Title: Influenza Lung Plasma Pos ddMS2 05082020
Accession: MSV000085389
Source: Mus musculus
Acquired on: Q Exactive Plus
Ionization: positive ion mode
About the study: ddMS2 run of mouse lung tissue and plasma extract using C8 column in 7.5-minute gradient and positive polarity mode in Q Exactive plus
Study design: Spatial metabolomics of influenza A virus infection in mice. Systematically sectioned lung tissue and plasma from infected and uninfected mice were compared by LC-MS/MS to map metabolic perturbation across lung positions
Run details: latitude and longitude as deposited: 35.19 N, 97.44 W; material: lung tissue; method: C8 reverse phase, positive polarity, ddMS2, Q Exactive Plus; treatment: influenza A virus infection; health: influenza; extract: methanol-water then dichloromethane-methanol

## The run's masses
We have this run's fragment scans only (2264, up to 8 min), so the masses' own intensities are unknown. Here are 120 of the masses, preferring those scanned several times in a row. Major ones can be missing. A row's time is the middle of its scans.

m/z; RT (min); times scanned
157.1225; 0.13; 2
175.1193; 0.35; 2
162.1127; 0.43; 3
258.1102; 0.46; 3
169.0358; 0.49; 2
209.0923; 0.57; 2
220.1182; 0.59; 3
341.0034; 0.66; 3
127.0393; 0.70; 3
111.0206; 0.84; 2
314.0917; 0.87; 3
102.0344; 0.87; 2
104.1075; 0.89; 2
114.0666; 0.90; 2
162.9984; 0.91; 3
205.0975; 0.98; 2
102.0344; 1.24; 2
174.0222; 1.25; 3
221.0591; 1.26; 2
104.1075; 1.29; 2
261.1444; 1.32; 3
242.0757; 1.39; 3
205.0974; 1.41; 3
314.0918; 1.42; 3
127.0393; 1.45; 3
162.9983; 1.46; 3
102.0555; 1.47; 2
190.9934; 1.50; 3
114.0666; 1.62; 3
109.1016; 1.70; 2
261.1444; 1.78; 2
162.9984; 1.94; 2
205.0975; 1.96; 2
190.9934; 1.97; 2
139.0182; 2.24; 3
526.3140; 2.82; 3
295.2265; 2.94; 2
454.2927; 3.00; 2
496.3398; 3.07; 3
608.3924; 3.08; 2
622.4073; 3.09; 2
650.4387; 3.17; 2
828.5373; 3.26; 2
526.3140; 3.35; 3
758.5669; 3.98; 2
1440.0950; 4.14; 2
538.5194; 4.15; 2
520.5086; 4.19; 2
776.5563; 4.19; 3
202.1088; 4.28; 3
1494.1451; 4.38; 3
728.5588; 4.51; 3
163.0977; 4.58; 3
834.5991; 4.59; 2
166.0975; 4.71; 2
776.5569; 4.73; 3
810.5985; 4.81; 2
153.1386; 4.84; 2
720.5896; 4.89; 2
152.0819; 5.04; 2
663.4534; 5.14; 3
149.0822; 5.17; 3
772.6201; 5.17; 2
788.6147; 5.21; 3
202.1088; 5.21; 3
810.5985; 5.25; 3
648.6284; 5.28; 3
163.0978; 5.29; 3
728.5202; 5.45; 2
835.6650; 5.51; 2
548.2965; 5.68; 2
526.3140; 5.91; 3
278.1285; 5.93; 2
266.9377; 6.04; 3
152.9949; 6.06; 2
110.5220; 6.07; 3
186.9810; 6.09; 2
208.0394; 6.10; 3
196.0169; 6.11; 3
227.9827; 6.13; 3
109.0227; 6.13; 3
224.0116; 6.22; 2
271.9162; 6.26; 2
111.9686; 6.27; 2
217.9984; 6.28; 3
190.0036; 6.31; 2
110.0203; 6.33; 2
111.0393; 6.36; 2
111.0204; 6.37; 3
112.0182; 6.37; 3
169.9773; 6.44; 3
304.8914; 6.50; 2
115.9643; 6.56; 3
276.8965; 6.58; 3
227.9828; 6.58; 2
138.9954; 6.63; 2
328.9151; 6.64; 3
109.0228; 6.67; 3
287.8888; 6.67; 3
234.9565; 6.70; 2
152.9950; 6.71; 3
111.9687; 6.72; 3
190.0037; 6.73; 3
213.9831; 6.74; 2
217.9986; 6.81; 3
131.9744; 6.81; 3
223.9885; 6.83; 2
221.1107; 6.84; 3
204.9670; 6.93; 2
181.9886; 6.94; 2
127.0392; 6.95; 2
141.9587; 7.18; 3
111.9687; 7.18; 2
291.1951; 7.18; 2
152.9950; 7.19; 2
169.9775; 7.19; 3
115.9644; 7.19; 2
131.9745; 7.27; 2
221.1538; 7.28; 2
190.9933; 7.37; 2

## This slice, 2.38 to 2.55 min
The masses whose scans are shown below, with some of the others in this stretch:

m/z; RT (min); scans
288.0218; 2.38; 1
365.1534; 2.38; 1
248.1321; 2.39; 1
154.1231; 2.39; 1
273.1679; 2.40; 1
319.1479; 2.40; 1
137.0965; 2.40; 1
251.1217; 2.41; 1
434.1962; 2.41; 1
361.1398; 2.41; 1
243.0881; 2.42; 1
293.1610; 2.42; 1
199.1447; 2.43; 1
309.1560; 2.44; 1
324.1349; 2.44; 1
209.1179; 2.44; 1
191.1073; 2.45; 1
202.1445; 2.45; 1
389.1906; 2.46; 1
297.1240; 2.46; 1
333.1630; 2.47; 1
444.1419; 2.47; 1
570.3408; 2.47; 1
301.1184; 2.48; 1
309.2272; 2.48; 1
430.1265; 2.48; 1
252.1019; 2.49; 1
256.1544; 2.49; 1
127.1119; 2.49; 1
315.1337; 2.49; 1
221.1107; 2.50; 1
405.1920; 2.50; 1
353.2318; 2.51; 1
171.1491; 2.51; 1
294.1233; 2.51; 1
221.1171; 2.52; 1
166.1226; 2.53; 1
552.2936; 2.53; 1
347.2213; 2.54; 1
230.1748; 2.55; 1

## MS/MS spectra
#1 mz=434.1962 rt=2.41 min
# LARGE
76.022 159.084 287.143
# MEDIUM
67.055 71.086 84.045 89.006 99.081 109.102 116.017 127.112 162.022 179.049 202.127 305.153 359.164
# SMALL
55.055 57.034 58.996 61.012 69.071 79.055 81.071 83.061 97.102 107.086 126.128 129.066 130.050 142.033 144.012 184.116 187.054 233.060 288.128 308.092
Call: Likely formula C18H31N3O7S ([M+H]+, ion C18H32N3O7S+). Likely class: Carboxylic acids and derivatives.
Structure candidates for C18H31N3O7S [M+H]+, most likely first:
  CCCCCC(=O)CCSCC(NC(=O)CCC(N)C(=O)O)C(=O)NCC(=O)O (in silico) (0.21)
  none of these (0.79)
Fragment ions:
  359.164 C16H27N2O5S+ loss of C2H5NO2
  287.143 C13H23N2O3S+ loss of C5H9NO4
  202.127 C10H20NOS+
  184.116 C10H18NS+
  179.049 C5H11N2O3S+
  162.022 C5H8NO3S+
  159.084 C8H15OS+
  144.012 C5H6NO2S+
  142.033 C6H8NOS+
  130.050 C5H8NO3+
  129.066 C5H9N2O2+
  127.112 C8H15O+
  116.017 C4H6NOS+
  109.102 C8H13+
  99.081 C6H11O+
  97.102 C7H13+
  89.006 C3H5OS+
  84.045 C4H6NO+
  76.022 C2H6NS+
  71.086 C5H11+
  67.055 C5H7+
  58.996 C2H3S+
  57.034 C3H5O+

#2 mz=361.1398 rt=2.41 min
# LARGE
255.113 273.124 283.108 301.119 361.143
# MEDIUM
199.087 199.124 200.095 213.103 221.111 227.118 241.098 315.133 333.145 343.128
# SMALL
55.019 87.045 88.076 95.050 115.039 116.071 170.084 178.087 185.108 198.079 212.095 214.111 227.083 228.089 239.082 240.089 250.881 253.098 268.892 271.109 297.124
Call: Likely formula C18H20N2O6 ([M+H]+, ion C18H21N2O6+).
Structure candidates for C18H20N2O6 [M+H]+, most likely first:
  CC1=C(CCC(=O)O)C(=Cc2[nH]c(C=O)c(C)c2CCC(=O)O)NC1=O (in silico) (0.09)
  Cc1c(-c2[nH]c(C=O)c(CCC(=O)O)c2C)[nH]c(C=O)c1CCC(=O)O (in silico) (0.03)
  Cc1c(C=O)[nH]c(-c2[nH]c(C=O)c(C)c2CCC(=O)O)c1CCC(=O)O (in silico) (0.03)
  none of these (0.85)
Fragment ions:
  361.143 C18H21N2O6+ precursor
  333.145 C17H21N2O5+ loss of CO
  301.119 C16H17N2O4+ loss of C2H4O2
  297.124 C17H17N2O3+ loss of CH2O2 + H2O
  283.108 C16H15N2O3+ loss of C2H6O3
  273.124 C15H17N2O3+ loss of C3H4O3
  271.109 C15H15N2O3+ loss of C3H6O3
  255.113 C15H15N2O2+ loss of C3H6O4
  241.098 C14H13N2O2+ loss of C4H8O4
  240.089 C11H14NO5+ loss of C7H7NO
  239.082 C14H11N2O2+ loss of C4H10O4
  227.118 C14H15N2O+ loss of C4H6O5
  227.083 C13H11N2O2+ loss of C5H10O4
  213.103 C13H13N2O+ loss of C5H8O5
  200.095 C12H12N2O+•
  199.124 C13H15N2+ loss of C5H6O6
  199.087 C12H11N2O+ loss of C6H10O5
  185.108 C12H13N2+ loss of C6H8O6
  178.087 C10H12NO2+ loss of C8H9NO4
  116.071 C5H10NO2+
  115.039 C5H7O3+
  88.076 C4H10NO+

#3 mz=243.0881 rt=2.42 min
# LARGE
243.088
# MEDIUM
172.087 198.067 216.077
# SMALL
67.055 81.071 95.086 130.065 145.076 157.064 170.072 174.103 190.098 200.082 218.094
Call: Neutral formula C12H10N4O2 ([M+H]+); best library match lumichrome, SMILES Cc1cc2nc3[nH]c(=O)[nH]c(=O)c3nc2cc1C. Stereochemistry is not determined. Compound class: Organoheterocyclic compounds / Pteridines and derivatives.
Fragment ions:
  243.088 C12H11N4O2+ precursor
  216.077 C11H10N3O2+ loss of HCN
  200.082 C11H10N3O+ loss of HNCO
  198.067 C11H8N3O+ loss of CH3NO
  172.087 C10H10N3+ loss of C2HNO2
  170.072 C10H8N3+ loss of C2H3NO2
  145.076 C9H9N2+ loss of C3H2N2O2
  130.065 C9H8N+ loss of C3H3N3O2

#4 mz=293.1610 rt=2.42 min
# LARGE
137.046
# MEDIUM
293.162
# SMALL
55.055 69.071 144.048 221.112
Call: Ranked ion formulas (unconfirmed): C14H21N4O3+, score 0.29.

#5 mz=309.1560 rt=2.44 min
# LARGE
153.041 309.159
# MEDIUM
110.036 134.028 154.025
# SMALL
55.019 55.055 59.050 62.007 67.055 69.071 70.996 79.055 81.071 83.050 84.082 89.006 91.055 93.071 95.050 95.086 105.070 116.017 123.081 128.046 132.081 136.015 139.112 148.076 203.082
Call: Low-mass fragments fit 110.036 C4H4N3O+, 105.070 C8H9+, 59.050 C3H7O+. Ranked ion formulas (unconfirmed): C14H21N4O4+, score 0.26.

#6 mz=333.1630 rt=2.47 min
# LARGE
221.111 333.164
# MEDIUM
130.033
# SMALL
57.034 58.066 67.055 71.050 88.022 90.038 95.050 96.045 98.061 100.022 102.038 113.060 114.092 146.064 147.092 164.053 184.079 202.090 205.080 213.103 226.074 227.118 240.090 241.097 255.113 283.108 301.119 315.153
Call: Ranked ion formulas (unconfirmed): C18H25N2O2S+, score 0.85. If right, neutral C18H24N2O2S, [M+H]+. Assuming C18H25N2O2S+: fragment formulas: 255.113 C15H15N2O2+, 221.111 C12H17N2S+, 205.080 C11H13N2S+, 202.090 C9H16NO2S+, 147.092 C9H11N2+, 130.033 C5H8NOS+, 113.060 C6H9O2+, 98.061 C5H8NO+, 90.038 C3H8NS+, 71.050 C4H7O+, 58.066 C3H8N+.

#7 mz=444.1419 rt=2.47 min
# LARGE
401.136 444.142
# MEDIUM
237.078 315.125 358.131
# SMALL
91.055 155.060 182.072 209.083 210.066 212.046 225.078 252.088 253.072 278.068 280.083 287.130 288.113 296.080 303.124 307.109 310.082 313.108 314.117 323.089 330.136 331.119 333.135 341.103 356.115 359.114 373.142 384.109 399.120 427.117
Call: Likely metal adduct ion.

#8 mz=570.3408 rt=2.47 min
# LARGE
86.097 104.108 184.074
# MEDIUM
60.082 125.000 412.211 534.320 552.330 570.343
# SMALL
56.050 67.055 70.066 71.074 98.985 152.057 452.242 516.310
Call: Tentatively the lipid LPC 18:1;O3 (C26H52NO10P, [M+H]+). This scan alone may not settle the call.
Fragment ions:
  570.343 C26H53NO10P+ precursor
  452.242 C20H39NO8P+ loss of C6H14O2
  412.211 C17H35NO8P+ loss of C9H18O2
  184.074 C5H15NO4P+
  125.000 C2H6O4P+
  104.108 C5H14NO+
  98.985 H4O4P+
  86.097 C5H12N+
  67.055 C5H7+
  60.082 C3H10N+

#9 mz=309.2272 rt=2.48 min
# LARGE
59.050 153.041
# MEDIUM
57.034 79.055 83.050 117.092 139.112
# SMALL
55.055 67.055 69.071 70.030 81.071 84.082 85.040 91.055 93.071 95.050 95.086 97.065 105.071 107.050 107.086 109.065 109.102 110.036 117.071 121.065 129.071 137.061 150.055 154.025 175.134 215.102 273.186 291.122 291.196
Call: Likely formula C15H32O6 ([M+H]+, ion C15H33O6+).
Fragment ions:
  153.041 C4H9O6+ loss of C11H24
  139.112 C9H15O+
  117.092 C6H13O2+ loss of C9H20O4
  117.071 C9H9+
  105.071 C8H9+
  95.086 C7H11+
  95.050 C6H7O+
  93.071 C7H9+
  91.055 C7H7+
  83.050 C5H7O+
  81.071 C6H9+
  79.055 C6H7+
  69.071 C5H9+
  67.055 C5H7+
  59.050 C3H7O+
  57.034 C3H5O+
  55.055 C4H7+

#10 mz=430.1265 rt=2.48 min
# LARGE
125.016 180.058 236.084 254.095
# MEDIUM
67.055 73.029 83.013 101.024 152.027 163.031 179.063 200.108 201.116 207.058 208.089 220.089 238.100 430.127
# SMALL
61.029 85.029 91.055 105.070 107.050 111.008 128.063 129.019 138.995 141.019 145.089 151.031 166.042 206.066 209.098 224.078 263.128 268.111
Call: Likely formula C19H24ClNO8 ([M+H]+, ion C19H25ClNO8+).
Structure candidates for C19H24ClNO8 [M+H]+, most likely first:
  CN(OC1OC(C(=O)O)C(O)C(O)C1O)C1(c2ccccc2Cl)CCCCC1=O (in silico) (0.15)
  none of these (0.85)
Fragment ions:
  430.127 C19H25ClNO8+ precursor
  254.095 C13H17ClNO2+ loss of C6H8O6
  238.100 C16H14O2+•
  236.084 C13H15ClNO+ loss of C6H10O7
  224.078 C7H14NO7+
  220.089 C16H12O+•
  209.098 C15H13O+
  208.089 C12H15ClN+
  207.058 C12H12ClO+
  201.116 C13H15NO+•
  200.108 C13H14NO+
  180.058 C10H11ClN+
  179.063 C11H12Cl+
  163.031 C10H8Cl+
  152.027 C8H7ClN+
  151.031 C9H8Cl+
  141.019 C6H5O4+
  125.016 C7H6Cl+
  111.008 C5H3O3+
  105.070 C8H9+
  101.024 C4H5O3+
  85.029 C4H5O2+
  83.013 C4H3O2+
  73.029 C3H5O2+
  67.055 C5H7+
  61.029 C2H5O2+

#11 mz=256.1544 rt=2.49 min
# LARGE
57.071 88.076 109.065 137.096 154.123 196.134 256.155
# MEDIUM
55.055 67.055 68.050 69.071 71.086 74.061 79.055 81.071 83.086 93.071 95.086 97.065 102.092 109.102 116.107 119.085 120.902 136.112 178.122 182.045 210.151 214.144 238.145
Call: Best ion formula, uncertain: C13H22NO4+.
Fragment ions:
  256.155 C13H22NO4+ precursor
  238.145 C13H20NO3+ loss of H2O
  214.144 C11H20NO3+ loss of C2H2O
  210.151 C12H20NO2+ loss of CH2O2
  196.134 C11H18NO2+ loss of C2H4O2
  154.123 C9H16NO+ loss of C4H6O3
  137.096 C9H13O+ loss of C4H9NO3
  136.112 C9H14N+ loss of C4H8O4
  119.085 C9H11+ loss of C4H11NO4
  116.107 C6H14NO+ loss of C7H8O3
  109.102 C8H13+ loss of C5H9NO4
  109.065 C7H9O+ loss of C6H13NO3
  102.092 C5H12NO+ loss of C8H10O3
  97.065 C6H9O+ loss of C7H13NO3
  95.086 C7H11+ loss of C6H11NO4
  93.071 C7H9+ loss of C6H13NO4
  88.076 C4H10NO+ loss of C9H12O3
  83.086 C6H11+ loss of C7H11NO4
  81.071 C6H9+ loss of C7H13NO4
  79.055 C6H7+ loss of C7H15NO4
  74.061 C3H8NO+ loss of C10H14O3
  71.086 C5H11+ loss of C8H11NO4
  69.071 C5H9+ loss of C8H13NO4
  68.050 C4H6N+ loss of C9H16O4
  67.055 C5H7+ loss of C8H15NO4
  57.071 C4H9+ loss of C9H13NO4
  55.055 C4H7+

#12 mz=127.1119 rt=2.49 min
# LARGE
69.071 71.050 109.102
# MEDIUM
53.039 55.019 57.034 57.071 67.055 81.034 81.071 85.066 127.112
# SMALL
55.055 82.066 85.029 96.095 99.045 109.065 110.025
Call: The ion is C8H15O+.
Fragment ions:
  127.112 C8H15O+ precursor
  109.102 C8H13+ loss of H2O
  85.066 C5H9O+ loss of C3H6
  81.071 C6H9+ loss of C2H6O
  71.050 C4H7O+ loss of C4H8
  69.071 C5H9+ loss of C3H6O
  67.055 C5H7+ loss of C3H8O
  57.071 C4H9+ loss of C4H6O
  57.034 C3H5O+ loss of C5H10
  55.055 C4H7+ loss of C4H8O
  55.019 C3H3O+ loss of C5H12
  53.039 C4H5+ loss of C4H10O

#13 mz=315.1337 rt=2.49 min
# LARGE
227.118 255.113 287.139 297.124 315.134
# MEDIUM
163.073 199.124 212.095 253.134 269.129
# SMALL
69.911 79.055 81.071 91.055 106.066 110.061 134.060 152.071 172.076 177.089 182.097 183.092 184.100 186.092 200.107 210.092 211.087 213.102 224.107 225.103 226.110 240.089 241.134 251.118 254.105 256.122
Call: Tentatively C=CC1=C(C)C(=O)NC1=Cc1[nH]c(C=O)c(CCC(=O)O)c1C or a related isomer (C17H18N2O4, [M+H]+). Likely class: Tetrapyrroles and derivatives.
Structure candidates for C17H18N2O4 [M+H]+, most likely first:
  C=CC1=C(C)C(=O)NC1=Cc1[nH]c(C=O)c(CCC(=O)O)c1C (0.41)
  C=CC1=C(C)C(=Cc2[nH]c(C=O)c(CCC(=O)O)c2C)NC1=O (0.23)
  none of these (0.36)
Fragment ions:
  315.134 C17H19N2O4+ precursor
  297.124 C17H17N2O3+ loss of H2O
  255.113 C15H15N2O2+ loss of C2H4O2
  227.118 C14H15N2O+ loss of C3H4O3
  225.103 C14H13N2O+ loss of C3H6O3
  212.095 C13H12N2O+•
  210.092 C14H12NO+ loss of C3H7NO3
  199.124 C13H15N2+ loss of C4H4O4
  182.097 C13H12N+ loss of C4H7NO4
  177.089 C6H13N2O4+ loss of C11H6
  163.073 C5H11N2O4+ loss of C12H8
  134.060 C8H8NO+ loss of C9H11NO3
  106.066 C7H8N+

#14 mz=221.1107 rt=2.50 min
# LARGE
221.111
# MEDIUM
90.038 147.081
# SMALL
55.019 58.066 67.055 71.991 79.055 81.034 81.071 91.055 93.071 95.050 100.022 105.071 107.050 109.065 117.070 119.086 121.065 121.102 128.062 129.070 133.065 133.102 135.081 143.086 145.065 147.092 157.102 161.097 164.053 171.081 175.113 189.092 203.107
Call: The ion is C12H17N2S+. Likely class: Benzene and substituted derivatives.
Fragment ions:
  221.111 C12H17N2S+ precursor
  164.053 C9H10NS+ loss of C3H7N
  157.102 C12H13+ loss of H4N2S
  147.092 C9H11N2+ loss of C3H6S
  143.086 C11H11+ loss of CH6N2S
  133.102 C10H13+ loss of C2H4N2S
  129.070 C10H9+ loss of C2H8N2S
  128.062 C10H8+•
  121.102 C9H13+ loss of C3H4N2S
  119.086 C9H11+ loss of C3H6N2S
  117.070 C9H9+ loss of C3H8N2S
  105.071 C8H9+ loss of C4H8N2S
  100.022 C4H6NS+ loss of C8H11N
  93.071 C7H9+ loss of C5H8N2S
  91.055 C7H7+ loss of C5H10N2S
  90.038 C3H8NS+ loss of C9H9N
  81.071 C6H9+ loss of C6H8N2S
  79.055 C6H7+ loss of C6H10N2S
  71.991 C2H2NS+ loss of C10H15N
  67.055 C5H7+ loss of C7H10N2S
  58.066 C3H8N+ loss of C9H9NS

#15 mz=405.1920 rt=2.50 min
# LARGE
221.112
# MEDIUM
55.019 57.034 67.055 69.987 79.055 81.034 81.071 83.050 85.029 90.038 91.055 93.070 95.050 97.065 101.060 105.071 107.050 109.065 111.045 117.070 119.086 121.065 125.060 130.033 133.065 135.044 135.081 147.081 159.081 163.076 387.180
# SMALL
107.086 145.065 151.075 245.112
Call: Low-mass fragments fit 121.065 C8H9O+, 119.086 C9H11+, 117.070 C9H9+, 111.045 C6H7O2+, 109.065 C7H9O+, 107.086 C8H11+, 107.050 C7H7O+, 105.071 C8H9+, 101.060 C5H9O2+, 97.065 C6H9O+, 95.050 C6H7O+, 93.070 C7H9+, 91.055 C7H7+, 85.029 C4H5O2+, 83.050 C5H7O+, 81.071 C6H9+, 81.034 C5H5O+, 79.055 C6H7+, 67.055 C5H7+, 57.034 C3H5O+, 55.019 C3H3O+. Commonly read as 91.055 (benzyl or tropylium), though other structures fit.

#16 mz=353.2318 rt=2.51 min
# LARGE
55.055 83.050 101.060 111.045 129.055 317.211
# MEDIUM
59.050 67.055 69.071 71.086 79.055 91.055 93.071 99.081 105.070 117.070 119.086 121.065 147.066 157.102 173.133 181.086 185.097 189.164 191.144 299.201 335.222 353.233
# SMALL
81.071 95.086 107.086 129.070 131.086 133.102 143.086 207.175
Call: The ion is C20H33O5+.
Fragment ions:
  353.233 C20H33O5+ precursor
  207.175 C14H23O+ loss of C6H10O4
  191.144 C13H19O+ loss of C7H14O4
  189.164 C14H21+ loss of C6H12O5
  185.097 C13H13O+
  181.086 C10H13O3+ loss of C10H20O2
  173.133 C13H17+ loss of C7H16O5
  157.102 C12H13+
  147.066 C6H11O4+
  143.086 C11H11+
  133.102 C10H13+
  131.086 C10H11+
  129.070 C10H9+
  129.055 C6H9O3+
  121.065 C8H9O+
  119.086 C9H11+
  117.070 C9H9+
  111.045 C6H7O2+
  107.086 C8H11+
  105.070 C8H9+
  101.060 C5H9O2+
  99.081 C6H11O+
  95.086 C7H11+
  93.071 C7H9+
  91.055 C7H7+
  83.050 C5H7O+
  81.071 C6H9+
  79.055 C6H7+
  71.086 C5H11+
  69.071 C5H9+
  67.055 C5H7+
  59.050 C3H7O+
  55.055 C4H7+

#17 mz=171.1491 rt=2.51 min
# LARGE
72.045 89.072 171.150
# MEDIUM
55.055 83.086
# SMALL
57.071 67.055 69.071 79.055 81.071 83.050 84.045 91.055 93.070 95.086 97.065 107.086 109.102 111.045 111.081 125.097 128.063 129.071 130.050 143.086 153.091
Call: Likely formula C9H18N2O ([M+H]+, ion C9H19N2O+).
Structure candidates for C9H18N2O [M+H]+, most likely first:
  3-Cyclohexyl-1,1-dimethylurea, CN(C)C(=O)NC1CCCCC1 (0.40)
  none of these (0.60)
Fragment ions:
  171.150 C9H19N2O+ precursor
  111.081 C7H11O+ loss of C2H8N2
  107.086 C8H11+
  93.070 C7H9+
  89.072 C3H9N2O+ loss of C6H10
  84.045 C4H6NO+ loss of C5H13N
  83.086 C6H11+ loss of C3H8N2O
  72.045 C3H6NO+ loss of C6H13N
  55.055 C4H7+ loss of C5H12N2O

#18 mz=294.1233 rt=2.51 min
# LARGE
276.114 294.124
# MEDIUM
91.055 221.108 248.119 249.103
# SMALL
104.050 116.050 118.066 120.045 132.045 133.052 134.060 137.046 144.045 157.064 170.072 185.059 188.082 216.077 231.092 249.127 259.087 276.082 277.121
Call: Likely formula C17H15N3O2 ([M+H]+, ion C17H16N3O2+).
Structure candidates for C17H15N3O2 [M+H]+, most likely first:
  4-(6-benzyl-4-hydroxy-5-iminopyrazin-2-yl)phenol, N=c1c(Cc2ccccc2)nc(-c2ccc(O)cc2)cn1O (0.17)
  none of these (0.83)
Fragment ions:
  294.124 C17H16N3O2+ precursor
  276.114 C17H14N3O+ loss of H2O
  249.103 C16H13N2O+ loss of CH3NO
  248.119 C16H14N3+ loss of CH2O2
  221.108 C15H13N2+ loss of C2H3NO2
  216.077 C11H10N3O2+ loss of C6H6
  185.059 C10H7N3O+•
  170.072 C10H8N3+ loss of C7H8O2
  144.045 C9H6NO+ loss of C8H10N2O
  104.050 C7H6N+ loss of C10H10N2O2
  91.055 C7H7+

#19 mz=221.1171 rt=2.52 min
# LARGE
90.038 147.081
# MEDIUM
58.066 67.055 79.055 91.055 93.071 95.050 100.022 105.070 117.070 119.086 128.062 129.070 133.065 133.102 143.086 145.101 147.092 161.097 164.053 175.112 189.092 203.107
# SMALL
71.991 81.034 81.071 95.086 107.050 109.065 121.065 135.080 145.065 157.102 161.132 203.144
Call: Precursor loses H2O to 203.107, CH4O to 189.092, CH2O2 to 175.112, C2H4O2 to 161.097. Low-mass fragments fit 157.102 C12H13+, 147.092 C9H11N2+, 143.086 C11H11+, 133.102 C10H13+, 129.070 C10H9+, 119.086 C9H11+, 117.070 C9H9+, 109.065 C7H9O+, 107.050 C7H7O+, 105.070 C8H9+, 95.086 C7H11+, 95.050 C6H7O+, 93.071 C7H9+, 91.055 C7H7+, 81.071 C6H9+, 81.034 C5H5O+, 79.055 C6H7+, 67.055 C5H7+, 58.066 C3H8N+. Commonly read as 91.055 (benzyl or tropylium), though other structures fit.

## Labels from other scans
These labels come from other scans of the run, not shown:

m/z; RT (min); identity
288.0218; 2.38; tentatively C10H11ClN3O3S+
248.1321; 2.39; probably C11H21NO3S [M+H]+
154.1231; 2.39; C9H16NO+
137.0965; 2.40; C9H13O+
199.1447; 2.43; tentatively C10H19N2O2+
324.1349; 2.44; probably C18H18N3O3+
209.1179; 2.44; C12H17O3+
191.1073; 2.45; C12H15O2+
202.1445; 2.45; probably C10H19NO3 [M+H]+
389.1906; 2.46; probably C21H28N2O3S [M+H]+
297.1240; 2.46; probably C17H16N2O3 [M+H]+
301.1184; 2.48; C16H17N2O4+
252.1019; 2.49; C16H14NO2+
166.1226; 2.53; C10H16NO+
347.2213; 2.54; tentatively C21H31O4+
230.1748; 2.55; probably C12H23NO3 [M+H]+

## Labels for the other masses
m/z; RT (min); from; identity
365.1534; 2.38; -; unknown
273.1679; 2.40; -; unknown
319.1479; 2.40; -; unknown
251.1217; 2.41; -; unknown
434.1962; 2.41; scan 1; probably C18H31N3O7S [M+H]+
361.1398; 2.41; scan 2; probably C18H20N2O6 [M+H]+
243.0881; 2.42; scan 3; putatively lumichrome, C12H10N4O2 [M+H]+
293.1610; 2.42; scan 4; unknown
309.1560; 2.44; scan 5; unknown
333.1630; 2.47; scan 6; unknown
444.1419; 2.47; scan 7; probably a metal adduct ion
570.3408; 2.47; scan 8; tentatively LPC 18:1;O3, C26H52NO10P [M+H]+
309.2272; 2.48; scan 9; probably C15H32O6 [M+H]+
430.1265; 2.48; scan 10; probably C19H24ClNO8 [M+H]+
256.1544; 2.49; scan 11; tentatively C13H22NO4+
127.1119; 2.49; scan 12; C8H15O+
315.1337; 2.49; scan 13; tentatively C=CC1=C(C)C(=O)NC1=Cc1[nH]c(C=O)c(CCC(=O)O)c1C or an isomer, C17H18N2O4 [M+H]+
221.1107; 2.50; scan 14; C12H17N2S+
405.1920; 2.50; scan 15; unknown
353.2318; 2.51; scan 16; C20H33O5+
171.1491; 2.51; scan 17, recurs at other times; probably C9H18N2O [M+H]+ (perhaps background, or a peak's tail)
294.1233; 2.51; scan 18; probably C17H15N3O2 [M+H]+
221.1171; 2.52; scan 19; unknown
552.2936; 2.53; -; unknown